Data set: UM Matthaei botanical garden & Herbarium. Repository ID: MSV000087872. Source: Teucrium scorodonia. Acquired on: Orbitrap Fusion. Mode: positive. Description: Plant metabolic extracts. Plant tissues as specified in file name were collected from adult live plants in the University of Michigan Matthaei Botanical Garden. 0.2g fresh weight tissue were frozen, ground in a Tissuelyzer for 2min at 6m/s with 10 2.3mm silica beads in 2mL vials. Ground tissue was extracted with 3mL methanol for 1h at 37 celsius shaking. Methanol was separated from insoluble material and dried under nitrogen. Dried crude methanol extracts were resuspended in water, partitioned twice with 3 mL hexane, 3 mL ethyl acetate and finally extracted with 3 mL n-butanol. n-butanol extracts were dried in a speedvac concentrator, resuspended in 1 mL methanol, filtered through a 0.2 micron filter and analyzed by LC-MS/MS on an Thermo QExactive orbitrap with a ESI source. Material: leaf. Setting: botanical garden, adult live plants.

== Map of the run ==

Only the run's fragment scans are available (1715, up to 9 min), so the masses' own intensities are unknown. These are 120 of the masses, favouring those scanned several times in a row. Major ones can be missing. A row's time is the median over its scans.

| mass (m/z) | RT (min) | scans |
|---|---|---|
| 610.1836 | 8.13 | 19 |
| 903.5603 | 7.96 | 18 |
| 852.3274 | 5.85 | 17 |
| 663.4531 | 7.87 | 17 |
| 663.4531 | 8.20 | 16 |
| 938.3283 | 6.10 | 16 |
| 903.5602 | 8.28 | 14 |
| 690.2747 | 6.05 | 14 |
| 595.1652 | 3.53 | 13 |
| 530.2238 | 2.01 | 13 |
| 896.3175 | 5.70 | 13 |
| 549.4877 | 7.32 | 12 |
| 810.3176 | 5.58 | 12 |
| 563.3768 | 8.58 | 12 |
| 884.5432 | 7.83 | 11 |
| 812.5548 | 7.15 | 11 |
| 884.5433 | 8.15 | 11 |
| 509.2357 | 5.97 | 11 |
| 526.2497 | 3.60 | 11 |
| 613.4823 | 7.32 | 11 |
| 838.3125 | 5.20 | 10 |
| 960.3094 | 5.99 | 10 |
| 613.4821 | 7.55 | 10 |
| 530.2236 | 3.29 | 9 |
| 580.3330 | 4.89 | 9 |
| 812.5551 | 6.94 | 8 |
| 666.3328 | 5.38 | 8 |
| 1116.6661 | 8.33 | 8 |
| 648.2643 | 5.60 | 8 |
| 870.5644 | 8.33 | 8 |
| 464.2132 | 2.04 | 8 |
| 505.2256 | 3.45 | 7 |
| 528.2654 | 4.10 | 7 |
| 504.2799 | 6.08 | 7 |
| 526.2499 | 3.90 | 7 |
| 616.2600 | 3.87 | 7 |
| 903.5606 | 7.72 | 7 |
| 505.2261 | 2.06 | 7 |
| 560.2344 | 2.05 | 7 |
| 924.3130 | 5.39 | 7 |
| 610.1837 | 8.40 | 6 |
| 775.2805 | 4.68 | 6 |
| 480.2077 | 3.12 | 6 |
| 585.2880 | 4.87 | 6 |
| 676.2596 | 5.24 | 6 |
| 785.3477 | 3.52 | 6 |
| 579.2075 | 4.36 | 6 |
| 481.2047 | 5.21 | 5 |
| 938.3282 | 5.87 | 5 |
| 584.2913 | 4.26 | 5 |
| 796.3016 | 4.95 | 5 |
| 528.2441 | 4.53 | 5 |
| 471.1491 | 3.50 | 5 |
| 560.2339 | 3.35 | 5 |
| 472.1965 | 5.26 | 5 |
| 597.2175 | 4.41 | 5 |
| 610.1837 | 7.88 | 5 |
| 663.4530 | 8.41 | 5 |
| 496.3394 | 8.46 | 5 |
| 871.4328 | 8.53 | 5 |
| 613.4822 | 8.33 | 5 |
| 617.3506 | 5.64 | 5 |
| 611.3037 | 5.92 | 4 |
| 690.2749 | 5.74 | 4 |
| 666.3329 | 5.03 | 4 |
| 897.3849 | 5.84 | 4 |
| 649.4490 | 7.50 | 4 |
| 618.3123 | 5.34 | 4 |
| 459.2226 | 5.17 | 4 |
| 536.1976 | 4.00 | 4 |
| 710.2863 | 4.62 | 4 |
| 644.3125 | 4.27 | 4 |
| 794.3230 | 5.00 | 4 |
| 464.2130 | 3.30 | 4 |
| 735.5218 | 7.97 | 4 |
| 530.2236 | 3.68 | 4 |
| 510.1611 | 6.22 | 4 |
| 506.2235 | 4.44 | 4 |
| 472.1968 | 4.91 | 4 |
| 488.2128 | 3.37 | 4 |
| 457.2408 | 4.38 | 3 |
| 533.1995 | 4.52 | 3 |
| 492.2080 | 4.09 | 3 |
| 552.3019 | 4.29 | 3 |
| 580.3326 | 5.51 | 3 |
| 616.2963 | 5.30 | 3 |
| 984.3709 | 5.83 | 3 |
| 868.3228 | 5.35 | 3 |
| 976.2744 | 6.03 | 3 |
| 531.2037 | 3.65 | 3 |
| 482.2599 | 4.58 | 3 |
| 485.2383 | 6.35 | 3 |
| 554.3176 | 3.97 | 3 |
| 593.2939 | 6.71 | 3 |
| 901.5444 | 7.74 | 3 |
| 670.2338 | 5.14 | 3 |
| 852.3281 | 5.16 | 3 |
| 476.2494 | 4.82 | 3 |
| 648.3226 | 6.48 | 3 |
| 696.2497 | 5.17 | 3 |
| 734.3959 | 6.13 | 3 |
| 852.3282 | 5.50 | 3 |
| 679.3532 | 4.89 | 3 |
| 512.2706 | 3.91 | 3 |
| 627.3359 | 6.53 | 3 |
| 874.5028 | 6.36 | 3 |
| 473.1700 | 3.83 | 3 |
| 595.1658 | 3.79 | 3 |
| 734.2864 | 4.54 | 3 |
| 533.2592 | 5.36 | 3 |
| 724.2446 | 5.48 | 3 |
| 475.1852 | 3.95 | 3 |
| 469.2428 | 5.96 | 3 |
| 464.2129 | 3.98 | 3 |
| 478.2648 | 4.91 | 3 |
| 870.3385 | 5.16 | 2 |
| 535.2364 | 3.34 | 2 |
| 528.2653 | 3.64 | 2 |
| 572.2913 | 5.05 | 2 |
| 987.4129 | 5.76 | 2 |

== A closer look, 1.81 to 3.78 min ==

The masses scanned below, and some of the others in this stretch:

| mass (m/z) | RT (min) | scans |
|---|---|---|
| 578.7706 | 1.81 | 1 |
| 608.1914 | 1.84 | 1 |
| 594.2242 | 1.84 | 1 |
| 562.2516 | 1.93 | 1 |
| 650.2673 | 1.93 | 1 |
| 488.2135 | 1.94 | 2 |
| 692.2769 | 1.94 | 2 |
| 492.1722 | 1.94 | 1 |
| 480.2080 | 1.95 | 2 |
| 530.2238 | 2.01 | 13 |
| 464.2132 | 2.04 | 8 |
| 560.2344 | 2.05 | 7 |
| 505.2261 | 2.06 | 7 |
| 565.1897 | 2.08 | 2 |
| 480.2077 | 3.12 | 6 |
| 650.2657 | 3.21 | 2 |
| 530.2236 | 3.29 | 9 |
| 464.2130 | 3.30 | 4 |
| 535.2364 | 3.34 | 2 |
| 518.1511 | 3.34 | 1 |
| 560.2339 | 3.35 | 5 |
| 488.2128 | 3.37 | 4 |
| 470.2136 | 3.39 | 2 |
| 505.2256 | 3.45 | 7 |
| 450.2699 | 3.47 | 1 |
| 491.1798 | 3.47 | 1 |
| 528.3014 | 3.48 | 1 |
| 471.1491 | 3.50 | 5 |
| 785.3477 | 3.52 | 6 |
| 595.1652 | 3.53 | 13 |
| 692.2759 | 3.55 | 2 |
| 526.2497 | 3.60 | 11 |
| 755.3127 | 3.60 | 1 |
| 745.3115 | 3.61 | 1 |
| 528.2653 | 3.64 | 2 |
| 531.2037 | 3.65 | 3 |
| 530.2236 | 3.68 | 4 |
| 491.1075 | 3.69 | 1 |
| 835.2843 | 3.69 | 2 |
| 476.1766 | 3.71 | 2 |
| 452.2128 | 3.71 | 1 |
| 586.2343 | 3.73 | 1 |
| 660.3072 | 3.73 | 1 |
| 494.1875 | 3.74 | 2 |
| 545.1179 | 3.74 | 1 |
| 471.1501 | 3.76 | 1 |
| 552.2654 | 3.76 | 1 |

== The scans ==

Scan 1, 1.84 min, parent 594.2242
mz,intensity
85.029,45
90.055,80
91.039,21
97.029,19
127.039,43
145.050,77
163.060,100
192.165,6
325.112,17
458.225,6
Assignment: Ion formula C21H40NO18+; adduct and structure open. Estimated probability 0.93.
Peak formulas, by exact mass:
- 85.029 C4H5O2+
- 91.039 C3H7O3+
- 97.029 C5H5O2+
- 145.050 C6H9O4+
- 163.060 C6H11O5+
- 325.112 C12H21O10+
- 458.225 C18H36NO12+ (loss of C3H4O6)

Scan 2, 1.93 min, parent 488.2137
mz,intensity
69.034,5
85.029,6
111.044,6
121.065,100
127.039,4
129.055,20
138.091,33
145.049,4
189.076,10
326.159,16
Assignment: Likely formula C22H33NO11 ([M+H]+, ion C22H34NO11+). Estimated probability 0.98.
Peak formulas, by exact mass:
- 69.034 C4H5O+
- 85.029 C4H5O2+
- 111.044 C6H7O2+
- 121.065 C8H9O+
- 129.055 C6H9O3+
- 138.091 C8H12NO+
- 189.076 C8H13O5+
- 326.159 C16H24NO6+ (loss of C6H10O5)

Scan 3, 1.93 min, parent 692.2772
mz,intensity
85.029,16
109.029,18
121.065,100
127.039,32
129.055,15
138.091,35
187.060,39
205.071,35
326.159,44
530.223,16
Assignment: Likely formula C30H45NO17 ([M+H]+, ion C30H46NO17+). Estimated probability 0.98.
Peak formulas, by exact mass:
- 85.029 C4H5O2+
- 109.029 C6H5O2+
- 121.065 C8H9O+
- 129.055 C6H9O3+
- 138.091 C8H12NO+
- 187.060 C8H11O5+
- 205.071 C8H13O6+
- 326.159 C16H24NO6+
- 530.223 C24H36NO12+ (loss of C6H10O5)

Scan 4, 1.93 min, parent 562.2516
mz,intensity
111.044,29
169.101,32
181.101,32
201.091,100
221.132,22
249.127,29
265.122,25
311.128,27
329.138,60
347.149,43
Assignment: Small ions: 169.101 C13H13+, 111.044 C6H7O2+.

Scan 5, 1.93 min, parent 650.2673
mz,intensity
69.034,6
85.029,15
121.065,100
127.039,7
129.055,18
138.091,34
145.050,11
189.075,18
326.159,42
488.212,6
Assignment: Likely formula C28H43NO16 ([M+H]+, ion C28H44NO16+). Estimated probability 0.97. Class: Organooxygen compounds.
Peak formulas, by exact mass:
- 69.034 C4H5O+
- 85.029 C4H5O2+
- 121.065 C8H9O+
- 129.055 C6H9O3+
- 138.091 C8H12NO+
- 145.050 C6H9O4+
- 189.075 C8H13O5+
- 326.159 C16H24NO6+
- 488.212 C22H34NO11+ (loss of C6H10O5)

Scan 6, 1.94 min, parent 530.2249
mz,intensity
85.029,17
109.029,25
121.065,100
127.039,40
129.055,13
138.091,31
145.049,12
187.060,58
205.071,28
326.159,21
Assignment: Likely formula C24H35NO12 ([M+H]+, ion C24H36NO12+). Estimated probability 0.91.
Peak formulas, by exact mass:
- 85.029 C4H5O2+
- 109.029 C6H5O2+
- 121.065 C8H9O+
- 129.055 C6H9O3+
- 138.091 C8H12NO+
- 145.049 C6H9O4+
- 187.060 C8H11O5+
- 205.071 C8H13O6+
- 326.159 C16H24NO6+

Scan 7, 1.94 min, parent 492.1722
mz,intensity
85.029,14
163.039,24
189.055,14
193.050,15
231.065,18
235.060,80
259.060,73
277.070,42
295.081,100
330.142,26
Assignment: Likely formula C20H26O13 ([M+NH4]+, ion C20H30NO13+). Estimated probability 0.98.
Peak formulas, by exact mass:
- 85.029 C4H5O2+
- 163.039 C9H7O3+
- 189.055 C11H9O3+
- 193.050 C10H9O4+
- 231.065 C13H11O4+
- 235.060 C12H11O5+
- 259.060 C14H11O5+
- 295.081 C14H15O7+ (loss of C6H15NO6)

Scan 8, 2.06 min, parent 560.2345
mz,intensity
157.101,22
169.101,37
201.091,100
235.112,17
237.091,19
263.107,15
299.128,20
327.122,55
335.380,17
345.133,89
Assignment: Likely formula C25H34O13 ([M+NH4]+, ion C25H38NO13+). Estimated probability 0.94.
Peak formulas, by exact mass:
- 157.101 C12H13+
- 169.101 C13H13+
- 201.091 C13H13O2+
- 235.112 C17H15O+
- 237.091 C16H13O2+
- 263.107 C18H15O2+
- 299.128 C18H19O4+

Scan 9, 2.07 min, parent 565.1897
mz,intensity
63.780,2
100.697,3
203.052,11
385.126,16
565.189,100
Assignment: Elutes with scan 8, and together they fit one molecule, C25H34O13, as [M+NH4]+ there and [M+Na]+ here. So this ion is probably C25H34NaO13+.
Peak formulas, by exact mass:
- 203.052 C6H12NaO6+
- 385.126 C19H22NaO7+ (loss of C6H12O6)
- 565.189 C25H34NaO13+ (precursor)

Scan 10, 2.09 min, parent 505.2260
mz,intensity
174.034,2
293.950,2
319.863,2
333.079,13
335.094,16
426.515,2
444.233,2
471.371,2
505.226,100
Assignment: Best ion formula, uncertain: C21H38NaO12+.

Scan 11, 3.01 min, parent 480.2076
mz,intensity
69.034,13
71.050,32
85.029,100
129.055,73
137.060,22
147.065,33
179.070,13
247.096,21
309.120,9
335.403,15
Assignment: Likely formula C20H30O12 ([M+NH4]+, ion C20H34NO12+). Estimated probability 0.95. Class: Organooxygen compounds.
Chance of each structure for C20H30O12 [M+NH4]+:
- 0.11 COc1ccc(OC2OC(COC3OC(C)C(O)C(O)C3O)C(O)C(O)C2O)cc1OC
- 0.07 COc1ccc(OC2OC(CO)C(O)C(O)C2OC2OC(C)C(O)C(O)C2O)cc1OC (in silico)
- 0.03 COc1ccc(OC2OC(COC3OC(C)C(O)C(O)C3O)C(O)C(O)C2O)c(OC)c1 (in silico)
- 0.79 none of these
Peak formulas, by exact mass:
- 69.034 C4H5O+
- 71.050 C4H7O+
- 85.029 C4H5O2+
- 129.055 C6H9O3+
- 137.060 C8H9O2+
- 147.065 C6H11O4+
- 179.070 C10H11O3+
- 247.096 C14H15O4+
- 309.120 C12H21O9+ (loss of C8H13NO3)

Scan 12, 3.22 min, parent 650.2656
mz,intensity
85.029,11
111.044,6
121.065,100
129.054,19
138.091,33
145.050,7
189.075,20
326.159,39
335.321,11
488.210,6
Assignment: Ion formula C28H44NO16+; adduct and structure open. Estimated probability 0.99.
Peak formulas, by exact mass:
- 85.029 C4H5O2+
- 111.044 C6H7O2+
- 121.065 C8H9O+
- 129.054 C6H9O3+
- 138.091 C8H12NO+
- 145.050 C6H9O4+
- 189.075 C8H13O5+
- 326.159 C16H24NO6+

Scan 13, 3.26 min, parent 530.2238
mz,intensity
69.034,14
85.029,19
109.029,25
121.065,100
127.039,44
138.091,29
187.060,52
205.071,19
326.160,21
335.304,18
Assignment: Likely formula C24H35NO12 ([M+H]+, ion C24H36NO12+). Estimated probability 0.89.
Peak formulas, by exact mass:
- 69.034 C4H5O+
- 85.029 C4H5O2+
- 109.029 C6H5O2+
- 121.065 C8H9O+
- 138.091 C8H12NO+
- 187.060 C8H11O5+
- 205.071 C8H13O6+
- 326.160 C16H24NO6+

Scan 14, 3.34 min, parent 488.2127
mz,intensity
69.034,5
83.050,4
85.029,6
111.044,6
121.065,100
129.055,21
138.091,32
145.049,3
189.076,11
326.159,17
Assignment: Ion formula C22H34NO11+; adduct and structure open. Estimated probability 0.99.
Peak formulas, by exact mass:
- 69.034 C4H5O+
- 85.029 C4H5O2+
- 111.044 C6H7O2+
- 121.065 C8H9O+
- 129.055 C6H9O3+
- 138.091 C8H12NO+
- 189.076 C8H13O5+
- 326.159 C16H24NO6+ (loss of C6H10O5)

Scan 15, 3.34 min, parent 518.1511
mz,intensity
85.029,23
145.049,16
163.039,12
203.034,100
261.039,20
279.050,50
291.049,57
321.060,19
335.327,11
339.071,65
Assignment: Likely formula C21H24O14 ([M+NH4]+, ion C21H28NO14+). Estimated probability 0.98.
Peak formulas, by exact mass:
- 85.029 C4H5O2+
- 145.049 C6H9O4+
- 163.039 C9H7O3+
- 203.034 C11H7O4+
- 261.039 C13H9O6+
- 279.050 C13H11O7+
- 291.049 C14H11O7+
- 321.060 C15H13O8+ (loss of C6H15NO6)
- 339.071 C15H15O9+ (loss of C6H13NO5)

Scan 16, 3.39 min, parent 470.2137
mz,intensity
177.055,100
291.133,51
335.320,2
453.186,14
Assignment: Ion formula C21H32N3O9+; adduct and structure open. Estimated probability 0.91.
Chance of each structure for C21H28N2O9 [M+NH4]+:
- 0.13 COc1cc(C=CC(=O)NC2CCCNC2=O)ccc1OC1OC(CO)C(O)C(O)C1O (in silico)
- 0.87 none of these
Peak formulas, by exact mass:
- 177.055 C10H9O3+
- 291.133 C15H19N2O4+ (loss of C6H13NO5)
- 453.186 C21H29N2O9+ (loss of NH3)

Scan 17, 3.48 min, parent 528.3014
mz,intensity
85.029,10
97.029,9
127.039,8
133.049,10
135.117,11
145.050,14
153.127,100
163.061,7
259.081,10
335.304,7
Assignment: Ranked ion formulas (unconfirmed): C23H46NO12+, score 0.82. Top candidate: [M+NH4]+ of C23H42O12. If C23H46NO12+: peaks explained: 259.081 C11H15O7+, 163.061 C6H11O5+, 153.127 C10H17O+, 145.050 C6H9O4+, 135.117 C10H15+, 133.049 C5H9O4+, 97.029 C5H5O2+, 85.029 C4H5O2+.

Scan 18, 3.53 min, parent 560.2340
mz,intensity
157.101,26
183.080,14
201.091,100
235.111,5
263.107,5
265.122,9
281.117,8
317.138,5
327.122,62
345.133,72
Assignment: Likely formula C25H34O13 ([M+NH4]+, ion C25H38NO13+). Estimated probability 0.93.
Peak formulas, by exact mass:
- 157.101 C12H13+
- 183.080 C13H11O+
- 201.091 C13H13O2+
- 263.107 C18H15O2+
- 265.122 C18H17O2+
- 281.117 C18H17O3+
- 317.138 C18H21O5+

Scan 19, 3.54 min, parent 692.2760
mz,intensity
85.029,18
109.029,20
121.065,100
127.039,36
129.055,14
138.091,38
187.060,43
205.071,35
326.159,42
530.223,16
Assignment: Ion formula C30H46NO17+; adduct and structure open. Estimated probability 0.99.
Peak formulas, by exact mass:
- 85.029 C4H5O2+
- 109.029 C6H5O2+
- 121.065 C8H9O+
- 129.055 C6H9O3+
- 138.091 C8H12NO+
- 187.060 C8H11O5+
- 205.071 C8H13O6+
- 326.159 C16H24NO6+
- 530.223 C24H36NO12+ (loss of C6H10O5)

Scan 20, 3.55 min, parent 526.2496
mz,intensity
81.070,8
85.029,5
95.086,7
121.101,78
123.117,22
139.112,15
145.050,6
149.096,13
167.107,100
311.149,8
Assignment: Tentatively CC(=CCOC1OC(CO)C(O)C(O)C1O)CCC=C(C)C(=O)OC1OC(CO)C(O)C(O)C1O or a related isomer (C22H36O13, [M+NH4]+). Estimated probability 0.51.
Chance of each structure for C22H36O13 [M+NH4]+:
- 0.20 CC(=CCOC1OC(CO)C(O)C(O)C1O)CCC=C(C)C(=O)OC1OC(CO)C(O)C(O)C1O
- 0.03 6-O-Oleuropeoylsucrose, CC(C)(O)C1CC=C(C(=O)OCC2OC(OC3(CO)OC(CO)C(O)C3O)C(O)C(O)C2O)CC1
- 0.77 none of these
Peak formulas, by exact mass:
- 81.070 C6H9+
- 85.029 C4H5O2+
- 95.086 C7H11+
- 121.101 C9H13+
- 123.117 C9H15+
- 139.112 C9H15O+
- 145.050 C6H9O4+
- 149.096 C10H13O+
- 167.107 C10H15O2+

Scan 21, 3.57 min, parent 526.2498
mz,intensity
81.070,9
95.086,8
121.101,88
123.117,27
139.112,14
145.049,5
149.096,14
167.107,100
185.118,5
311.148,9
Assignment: Tentatively CC(=CCOC1OC(CO)C(O)C(O)C1O)CCC=C(C)C(=O)OC1OC(CO)C(O)C(O)C1O or a related isomer (C22H36O13, [M+NH4]+). Estimated probability 0.51.
Chance of each structure for C22H36O13 [M+NH4]+:
- 0.20 CC(=CCOC1OC(CO)C(O)C(O)C1O)CCC=C(C)C(=O)OC1OC(CO)C(O)C(O)C1O
- 0.03 6-O-Oleuropeoylsucrose, CC(C)(O)C1CC=C(C(=O)OCC2OC(OC3(CO)OC(CO)C(O)C3O)C(O)C(O)C2O)CC1
- 0.77 none of these
Peak formulas, by exact mass:
- 81.070 C6H9+
- 95.086 C7H11+
- 121.101 C9H13+
- 123.117 C9H15+
- 139.112 C9H15O+
- 145.049 C6H9O4+
- 149.096 C10H13O+
- 167.107 C10H15O2+
- 185.118 C10H17O3+

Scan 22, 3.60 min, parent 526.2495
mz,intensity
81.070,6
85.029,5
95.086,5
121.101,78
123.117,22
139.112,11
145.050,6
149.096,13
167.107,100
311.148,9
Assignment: Tentatively CC(=CCOC1OC(CO)C(O)C(O)C1O)CCC=C(C)C(=O)OC1OC(CO)C(O)C(O)C1O or a related isomer (C22H36O13, [M+NH4]+). Estimated probability 0.51.
Chance of each structure for C22H36O13 [M+NH4]+:
- 0.20 CC(=CCOC1OC(CO)C(O)C(O)C1O)CCC=C(C)C(=O)OC1OC(CO)C(O)C(O)C1O
- 0.03 6-O-Oleuropeoylsucrose, CC(C)(O)C1CC=C(C(=O)OCC2OC(OC3(CO)OC(CO)C(O)C3O)C(O)C(O)C2O)CC1
- 0.77 none of these
Peak formulas, by exact mass:
- 81.070 C6H9+
- 85.029 C4H5O2+
- 95.086 C7H11+
- 121.101 C9H13+
- 123.117 C9H15+
- 139.112 C9H15O+
- 145.050 C6H9O4+
- 149.096 C10H13O+
- 167.107 C10H15O2+

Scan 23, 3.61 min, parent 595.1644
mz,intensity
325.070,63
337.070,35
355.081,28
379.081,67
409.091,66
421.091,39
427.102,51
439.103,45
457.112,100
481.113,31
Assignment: [M+H]+ of Vicenin 2 (C27H30O15); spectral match. c1cc(O)ccc1-c1cc(=O)c2c(O)c(C3OC(CO)C(O)C(O)C3O)c(O)c(C3OC(CO)C(O)C(O)C3O)c2o1 Alternative with the same formula: 5,7-dihydroxy-3-(4-hydroxyphenyl)-6,8-bis[3,4,5-trihydroxy-6-(hydroxymethyl)oxan-2-yl]chromen-4-one (O=c1c(-c2ccc(O)cc2)coc2c(C3OC(CO)C(O)C(O)C3O)c(O)c(C3OC(CO)C(O)C(O)C3O)c(O)c12).
Peak formulas, by exact mass:
- 325.070 C18H13O6+
- 337.070 C19H13O6+
- 355.081 C19H15O7+
- 427.102 C22H19O9+ (loss of C5H12O6)
- 457.112 C23H21O10+ (loss of C4H10O5)
- 481.113 C25H21O10+

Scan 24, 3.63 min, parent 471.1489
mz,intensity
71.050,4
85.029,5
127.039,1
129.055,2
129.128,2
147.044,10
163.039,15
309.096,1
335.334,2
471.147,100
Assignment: Precursor loses C12H20O10 to 147.044. Ranked ion formulas (unconfirmed): C21H27O12+, score 0.86. If C21H27O12+: fragments: 309.096 C15H17O7+, 163.039 C9H7O3+, 147.044 C9H7O2+, 129.128 C8H17O+, 129.055 C6H9O3+, 85.029 C4H5O2+, 71.050 C4H7O+.

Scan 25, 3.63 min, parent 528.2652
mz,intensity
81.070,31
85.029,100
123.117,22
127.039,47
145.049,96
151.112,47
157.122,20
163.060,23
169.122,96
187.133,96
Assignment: Likely formula C22H38O13 ([M+NH4]+, ion C22H42NO13+). Estimated probability 0.99.
Peak formulas, by exact mass:
- 81.070 C6H9+
- 85.029 C4H5O2+
- 123.117 C9H15+
- 145.049 C6H9O4+
- 151.112 C10H15O+
- 157.122 C9H17O2+
- 163.060 C6H11O5+
- 169.122 C10H17O2+
- 187.133 C10H19O3+

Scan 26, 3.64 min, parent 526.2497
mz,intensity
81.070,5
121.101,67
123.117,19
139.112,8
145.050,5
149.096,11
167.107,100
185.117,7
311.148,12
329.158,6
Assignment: Tentatively CC(=CCOC1OC(CO)C(O)C(O)C1O)CCC=C(C)C(=O)OC1OC(CO)C(O)C(O)C1O or a related isomer (C22H36O13, [M+NH4]+). Estimated probability 0.51.
Chance of each structure for C22H36O13 [M+NH4]+:
- 0.20 CC(=CCOC1OC(CO)C(O)C(O)C1O)CCC=C(C)C(=O)OC1OC(CO)C(O)C(O)C1O
- 0.03 6-O-Oleuropeoylsucrose, CC(C)(O)C1CC=C(C(=O)OCC2OC(OC3(CO)OC(CO)C(O)C3O)C(O)C(O)C2O)CC1
- 0.77 none of these
Peak formulas, by exact mass:
- 81.070 C6H9+
- 121.101 C9H13+
- 123.117 C9H15+
- 139.112 C9H15O+
- 145.050 C6H9O4+
- 149.096 C10H13O+
- 167.107 C10H15O2+
- 185.117 C10H17O3+

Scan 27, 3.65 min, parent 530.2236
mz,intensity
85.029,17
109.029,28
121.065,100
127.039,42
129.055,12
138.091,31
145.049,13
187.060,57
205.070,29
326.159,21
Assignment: Likely formula C24H35NO12 ([M+H]+, ion C24H36NO12+). Estimated probability 0.91.
Peak formulas, by exact mass:
- 85.029 C4H5O2+
- 109.029 C6H5O2+
- 121.065 C8H9O+
- 129.055 C6H9O3+
- 138.091 C8H12NO+
- 145.049 C6H9O4+
- 187.060 C8H11O5+
- 205.070 C8H13O6+
- 326.159 C16H24NO6+

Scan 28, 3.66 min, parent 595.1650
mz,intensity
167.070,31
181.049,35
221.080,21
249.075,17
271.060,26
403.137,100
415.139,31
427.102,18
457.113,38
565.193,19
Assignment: Ion formula C27H31O15+; adduct and structure open. Estimated probability 1.00. Class: Flavonoids.
Peak formulas, by exact mass:
- 167.070 C9H11O3+
- 181.049 C9H9O4+
- 221.080 C12H13O4+
- 271.060 C15H11O5+
- 415.139 C22H23O8+ (loss of C5H8O7)
- 427.102 C22H19O9+ (loss of C5H12O6)
- 457.113 C23H21O10+ (loss of C4H10O5)

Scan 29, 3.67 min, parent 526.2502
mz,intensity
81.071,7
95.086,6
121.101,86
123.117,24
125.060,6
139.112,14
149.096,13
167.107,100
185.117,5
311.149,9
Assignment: Tentatively CC(=CCOC1OC(CO)C(O)C(O)C1O)CCC=C(C)C(=O)OC1OC(CO)C(O)C(O)C1O or a related isomer (C22H36O13, [M+NH4]+). Estimated probability 0.51.
Chance of each structure for C22H36O13 [M+NH4]+:
- 0.20 CC(=CCOC1OC(CO)C(O)C(O)C1O)CCC=C(C)C(=O)OC1OC(CO)C(O)C(O)C1O
- 0.03 6-O-Oleuropeoylsucrose, CC(C)(O)C1CC=C(C(=O)OCC2OC(OC3(CO)OC(CO)C(O)C3O)C(O)C(O)C2O)CC1
- 0.77 none of these
Peak formulas, by exact mass:
- 81.071 C6H9+
- 95.086 C7H11+
- 121.101 C9H13+
- 123.117 C9H15+
- 125.060 C7H9O2+
- 139.112 C9H15O+
- 149.096 C10H13O+
- 167.107 C10H15O2+
- 185.117 C10H17O3+

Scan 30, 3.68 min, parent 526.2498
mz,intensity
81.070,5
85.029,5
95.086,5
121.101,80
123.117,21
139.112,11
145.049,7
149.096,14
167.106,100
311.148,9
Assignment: Tentatively CC(=CCOC1OC(CO)C(O)C(O)C1O)CCC=C(C)C(=O)OC1OC(CO)C(O)C(O)C1O or a related isomer (C22H36O13, [M+NH4]+). Estimated probability 0.51.
Chance of each structure for C22H36O13 [M+NH4]+:
- 0.20 CC(=CCOC1OC(CO)C(O)C(O)C1O)CCC=C(C)C(=O)OC1OC(CO)C(O)C(O)C1O
- 0.03 6-O-Oleuropeoylsucrose, CC(C)(O)C1CC=C(C(=O)OCC2OC(OC3(CO)OC(CO)C(O)C3O)C(O)C(O)C2O)CC1
- 0.77 none of these
Peak formulas, by exact mass:
- 81.070 C6H9+
- 85.029 C4H5O2+
- 95.086 C7H11+
- 121.101 C9H13+
- 123.117 C9H15+
- 139.112 C9H15O+
- 145.049 C6H9O4+
- 149.096 C10H13O+
- 167.106 C10H15O2+

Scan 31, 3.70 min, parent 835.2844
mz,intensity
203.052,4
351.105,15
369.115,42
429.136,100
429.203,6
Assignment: Ion formula C34H52NaO22+; adduct and structure open. Estimated probability 0.97.
Peak formulas, by exact mass:
- 203.052 C6H12NaO6+
- 351.105 C15H20NaO8+
- 369.115 C15H22NaO9+

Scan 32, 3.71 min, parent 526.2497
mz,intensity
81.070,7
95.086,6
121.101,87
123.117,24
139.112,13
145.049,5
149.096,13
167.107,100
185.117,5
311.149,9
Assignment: Tentatively CC(=CCOC1OC(CO)C(O)C(O)C1O)CCC=C(C)C(=O)OC1OC(CO)C(O)C(O)C1O or a related isomer (C22H36O13, [M+NH4]+). Estimated probability 0.51.
Chance of each structure for C22H36O13 [M+NH4]+:
- 0.20 CC(=CCOC1OC(CO)C(O)C(O)C1O)CCC=C(C)C(=O)OC1OC(CO)C(O)C(O)C1O
- 0.03 6-O-Oleuropeoylsucrose, CC(C)(O)C1CC=C(C(=O)OCC2OC(OC3(CO)OC(CO)C(O)C3O)C(O)C(O)C2O)CC1
- 0.77 none of these
Peak formulas, by exact mass:
- 81.070 C6H9+
- 95.086 C7H11+
- 121.101 C9H13+
- 123.117 C9H15+
- 139.112 C9H15O+
- 145.049 C6H9O4+
- 149.096 C10H13O+
- 167.107 C10H15O2+
- 185.117 C10H17O3+

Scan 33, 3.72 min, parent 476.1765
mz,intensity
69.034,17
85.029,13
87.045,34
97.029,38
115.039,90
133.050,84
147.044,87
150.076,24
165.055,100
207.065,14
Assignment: Ion formula C20H30NO12+; adduct and structure open. Estimated probability 1.00.
Peak formulas, by exact mass:
- 69.034 C4H5O+
- 85.029 C4H5O2+
- 87.045 C4H7O2+
- 97.029 C5H5O2+
- 115.039 C5H7O3+
- 133.050 C5H9O4+
- 147.044 C9H7O2+
- 150.076 C5H12NO4+
- 165.055 C9H9O3+
- 207.065 C11H11O4+

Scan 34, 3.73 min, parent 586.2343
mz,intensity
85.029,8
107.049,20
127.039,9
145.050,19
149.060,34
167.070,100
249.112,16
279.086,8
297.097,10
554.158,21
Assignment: Tentatively CC(=O)OC1(C)CC(OC2OC(CO)C(O)C(O)C2O)C2(O)C=COC(OC3OC(CO)C(O)C(O)C3O)C12 or a related isomer (C23H36O16, [M+NH4]+). Estimated probability 0.52. Class: Prenol lipids.
Chance of each structure for C23H36O16 [M+NH4]+:
- 0.08 CC(=O)OC1(C)CC(O)C2(O)C=COC(OC3OC(COC4OC(CO)C(O)C(O)C4O)C(O)C(O)C3O)C12 (in silico)
- 0.08 CC(=O)OC1(C)CC(OC2OC(CO)C(O)C(O)C2O)C2(O)C=COC(OC3OC(CO)C(O)C(O)C3O)C12
- 0.84 none of these
Peak formulas, by exact mass:
- 85.029 C4H5O2+
- 107.049 C7H7O+
- 145.050 C6H9O4+
- 149.060 C9H9O2+
- 167.070 C9H11O3+
- 249.112 C14H17O4+
- 279.086 C14H15O6+
- 297.097 C14H17O7+

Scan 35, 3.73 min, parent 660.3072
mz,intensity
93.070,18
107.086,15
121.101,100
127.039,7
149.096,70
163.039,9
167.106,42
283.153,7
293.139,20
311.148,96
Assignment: Small ions: 121.101 C9H13+, 107.086 C8H11+, 93.070 C7H9+.

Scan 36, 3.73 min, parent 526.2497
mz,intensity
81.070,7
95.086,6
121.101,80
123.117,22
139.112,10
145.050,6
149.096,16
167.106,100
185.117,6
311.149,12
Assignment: Tentatively CC(=CCOC1OC(CO)C(O)C(O)C1O)CCC=C(C)C(=O)OC1OC(CO)C(O)C(O)C1O or a related isomer (C22H36O13, [M+NH4]+). Estimated probability 0.51.
Chance of each structure for C22H36O13 [M+NH4]+:
- 0.20 CC(=CCOC1OC(CO)C(O)C(O)C1O)CCC=C(C)C(=O)OC1OC(CO)C(O)C(O)C1O
- 0.03 6-O-Oleuropeoylsucrose, CC(C)(O)C1CC=C(C(=O)OCC2OC(OC3(CO)OC(CO)C(O)C3O)C(O)C(O)C2O)CC1
- 0.77 none of these
Peak formulas, by exact mass:
- 81.070 C6H9+
- 95.086 C7H11+
- 121.101 C9H13+
- 123.117 C9H15+
- 139.112 C9H15O+
- 145.050 C6H9O4+
- 149.096 C10H13O+
- 167.106 C10H15O2+
- 185.117 C10H17O3+

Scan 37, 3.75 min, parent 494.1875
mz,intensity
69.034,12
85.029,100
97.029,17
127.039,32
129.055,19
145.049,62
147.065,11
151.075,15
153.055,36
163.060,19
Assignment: Likely formula C20H28O13 ([M+NH4]+, ion C20H32NO13+). Estimated probability 0.96.
Chance of each structure for C20H28O13 [M+NH4]+:
- 0.09 COC(=O)c1ccc(OC2OC(CO)C(O)C(O)C2OC2OC(CO)C(O)C(O)C2O)cc1
- 0.07 COC(=O)c1ccc(OC2OC(CO)C(OC3OC(CO)C(O)C(O)C3O)C(O)C2O)cc1
- 0.07 COC(=O)c1ccccc1OC1OC(COC2OC(CO)C(O)C(O)C2O)C(O)C(O)C1O (in silico)
- 0.04 COC(=O)c1ccccc1OC1OC(CO)C(O)C(O)C1OC1OC(CO)C(O)C(O)C1O
- 0.03 COC(=O)c1ccccc1OC1OC(CO)C(OC2OC(CO)C(O)C(O)C2O)C(O)C1O
- 0.70 none of these
Peak formulas, by exact mass:
- 69.034 C4H5O+
- 85.029 C4H5O2+
- 97.029 C5H5O2+
- 129.055 C6H9O3+
- 145.049 C6H9O4+
- 147.065 C6H11O4+
- 151.075 C9H11O2+
- 153.055 C8H9O3+
- 163.060 C6H11O5+

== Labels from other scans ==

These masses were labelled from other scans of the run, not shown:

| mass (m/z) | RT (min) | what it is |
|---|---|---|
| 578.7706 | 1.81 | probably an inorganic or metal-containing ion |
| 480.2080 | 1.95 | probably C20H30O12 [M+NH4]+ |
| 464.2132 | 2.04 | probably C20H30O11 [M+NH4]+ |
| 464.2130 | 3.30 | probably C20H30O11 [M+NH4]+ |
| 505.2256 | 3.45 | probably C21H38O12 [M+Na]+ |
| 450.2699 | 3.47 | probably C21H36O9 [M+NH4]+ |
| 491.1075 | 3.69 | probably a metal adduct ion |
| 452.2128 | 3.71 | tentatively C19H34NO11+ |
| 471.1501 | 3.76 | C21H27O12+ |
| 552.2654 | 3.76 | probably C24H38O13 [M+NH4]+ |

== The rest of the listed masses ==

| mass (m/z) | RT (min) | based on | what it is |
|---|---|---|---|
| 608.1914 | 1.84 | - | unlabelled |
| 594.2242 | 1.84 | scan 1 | C21H40NO18+ |
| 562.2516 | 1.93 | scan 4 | unlabelled |
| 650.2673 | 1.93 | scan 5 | probably C28H43NO16 [M+H]+ |
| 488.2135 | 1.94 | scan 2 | probably C22H33NO11 [M+H]+ |
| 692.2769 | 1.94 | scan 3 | probably C30H45NO17 [M+H]+ |
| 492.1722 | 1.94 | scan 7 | probably C20H26O13 [M+NH4]+ |
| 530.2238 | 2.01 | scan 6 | probably C24H35NO12 [M+H]+ |
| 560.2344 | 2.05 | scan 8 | probably C25H34O13 [M+NH4]+ |
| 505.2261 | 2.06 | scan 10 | tentatively C21H38NaO12+ |
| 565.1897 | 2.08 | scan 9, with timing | probably [M+Na]+ of the molecule that gives 560.2344 (C25H34O13) |
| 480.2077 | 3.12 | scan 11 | probably C20H30O12 [M+NH4]+ |
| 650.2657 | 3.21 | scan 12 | C28H44NO16+ |
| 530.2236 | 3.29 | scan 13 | probably C24H35NO12 [M+H]+ |
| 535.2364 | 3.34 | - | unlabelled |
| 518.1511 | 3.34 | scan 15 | probably C21H24O14 [M+NH4]+ |
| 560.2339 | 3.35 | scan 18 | probably C25H34O13 [M+NH4]+ |
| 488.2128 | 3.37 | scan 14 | C22H34NO11+ |
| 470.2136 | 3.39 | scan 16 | C21H32N3O9+ |
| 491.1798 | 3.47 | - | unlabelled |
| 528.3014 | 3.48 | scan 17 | unlabelled |
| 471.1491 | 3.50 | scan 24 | unlabelled |
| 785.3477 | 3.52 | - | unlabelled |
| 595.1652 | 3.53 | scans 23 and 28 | putatively Vicenin 2 or an isomer, C27H30O15 [M+H]+ |
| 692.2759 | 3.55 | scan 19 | C30H46NO17+ |
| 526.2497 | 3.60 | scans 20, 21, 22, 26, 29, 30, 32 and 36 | tentatively CC(=CCOC1OC(CO)C(O)C(O)C1O)CCC=C(C)C(=O)OC1OC(CO)C(O)C(O)C1O or an isomer, C22H36O13 [M+NH4]+ |
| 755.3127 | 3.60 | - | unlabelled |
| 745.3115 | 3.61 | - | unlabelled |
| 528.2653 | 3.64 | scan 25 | probably C22H38O13 [M+NH4]+ |
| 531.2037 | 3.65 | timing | probably [M+Na]+ of the molecule that gives 526.2497 (C22H36O13) |
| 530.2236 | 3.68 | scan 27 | probably C24H35NO12 [M+H]+ |
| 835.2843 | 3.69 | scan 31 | C34H52NaO22+ |
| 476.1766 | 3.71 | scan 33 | C20H30NO12+ |
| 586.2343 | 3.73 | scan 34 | tentatively CC(=O)OC1(C)CC(OC2OC(CO)C(O)C(O)C2O)C2(O)C=COC(OC3OC(CO)C(O)C(O)C3O)C12 or an isomer, C23H36O16 [M+NH4]+ |
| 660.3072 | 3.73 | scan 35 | unlabelled |
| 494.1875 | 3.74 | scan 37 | probably C20H28O13 [M+NH4]+ |
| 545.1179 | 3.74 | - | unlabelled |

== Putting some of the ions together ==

- At 2.05 min, 2 masses probably come from one molecule, C25H34O13: 560.2344 [M+NH4]+ and 565.1897 [M+Na]+.
- At 3.60 min, 2 masses probably come from one molecule, tentatively CC(=CCOC1OC(CO)C(O)C(O)C1O)CCC=C(C)C(=O)OC1OC(CO)C(O)C(O)C1O or an isomer (C22H36O13): 526.2497 [M+NH4]+ and 531.2037 [M+Na]+.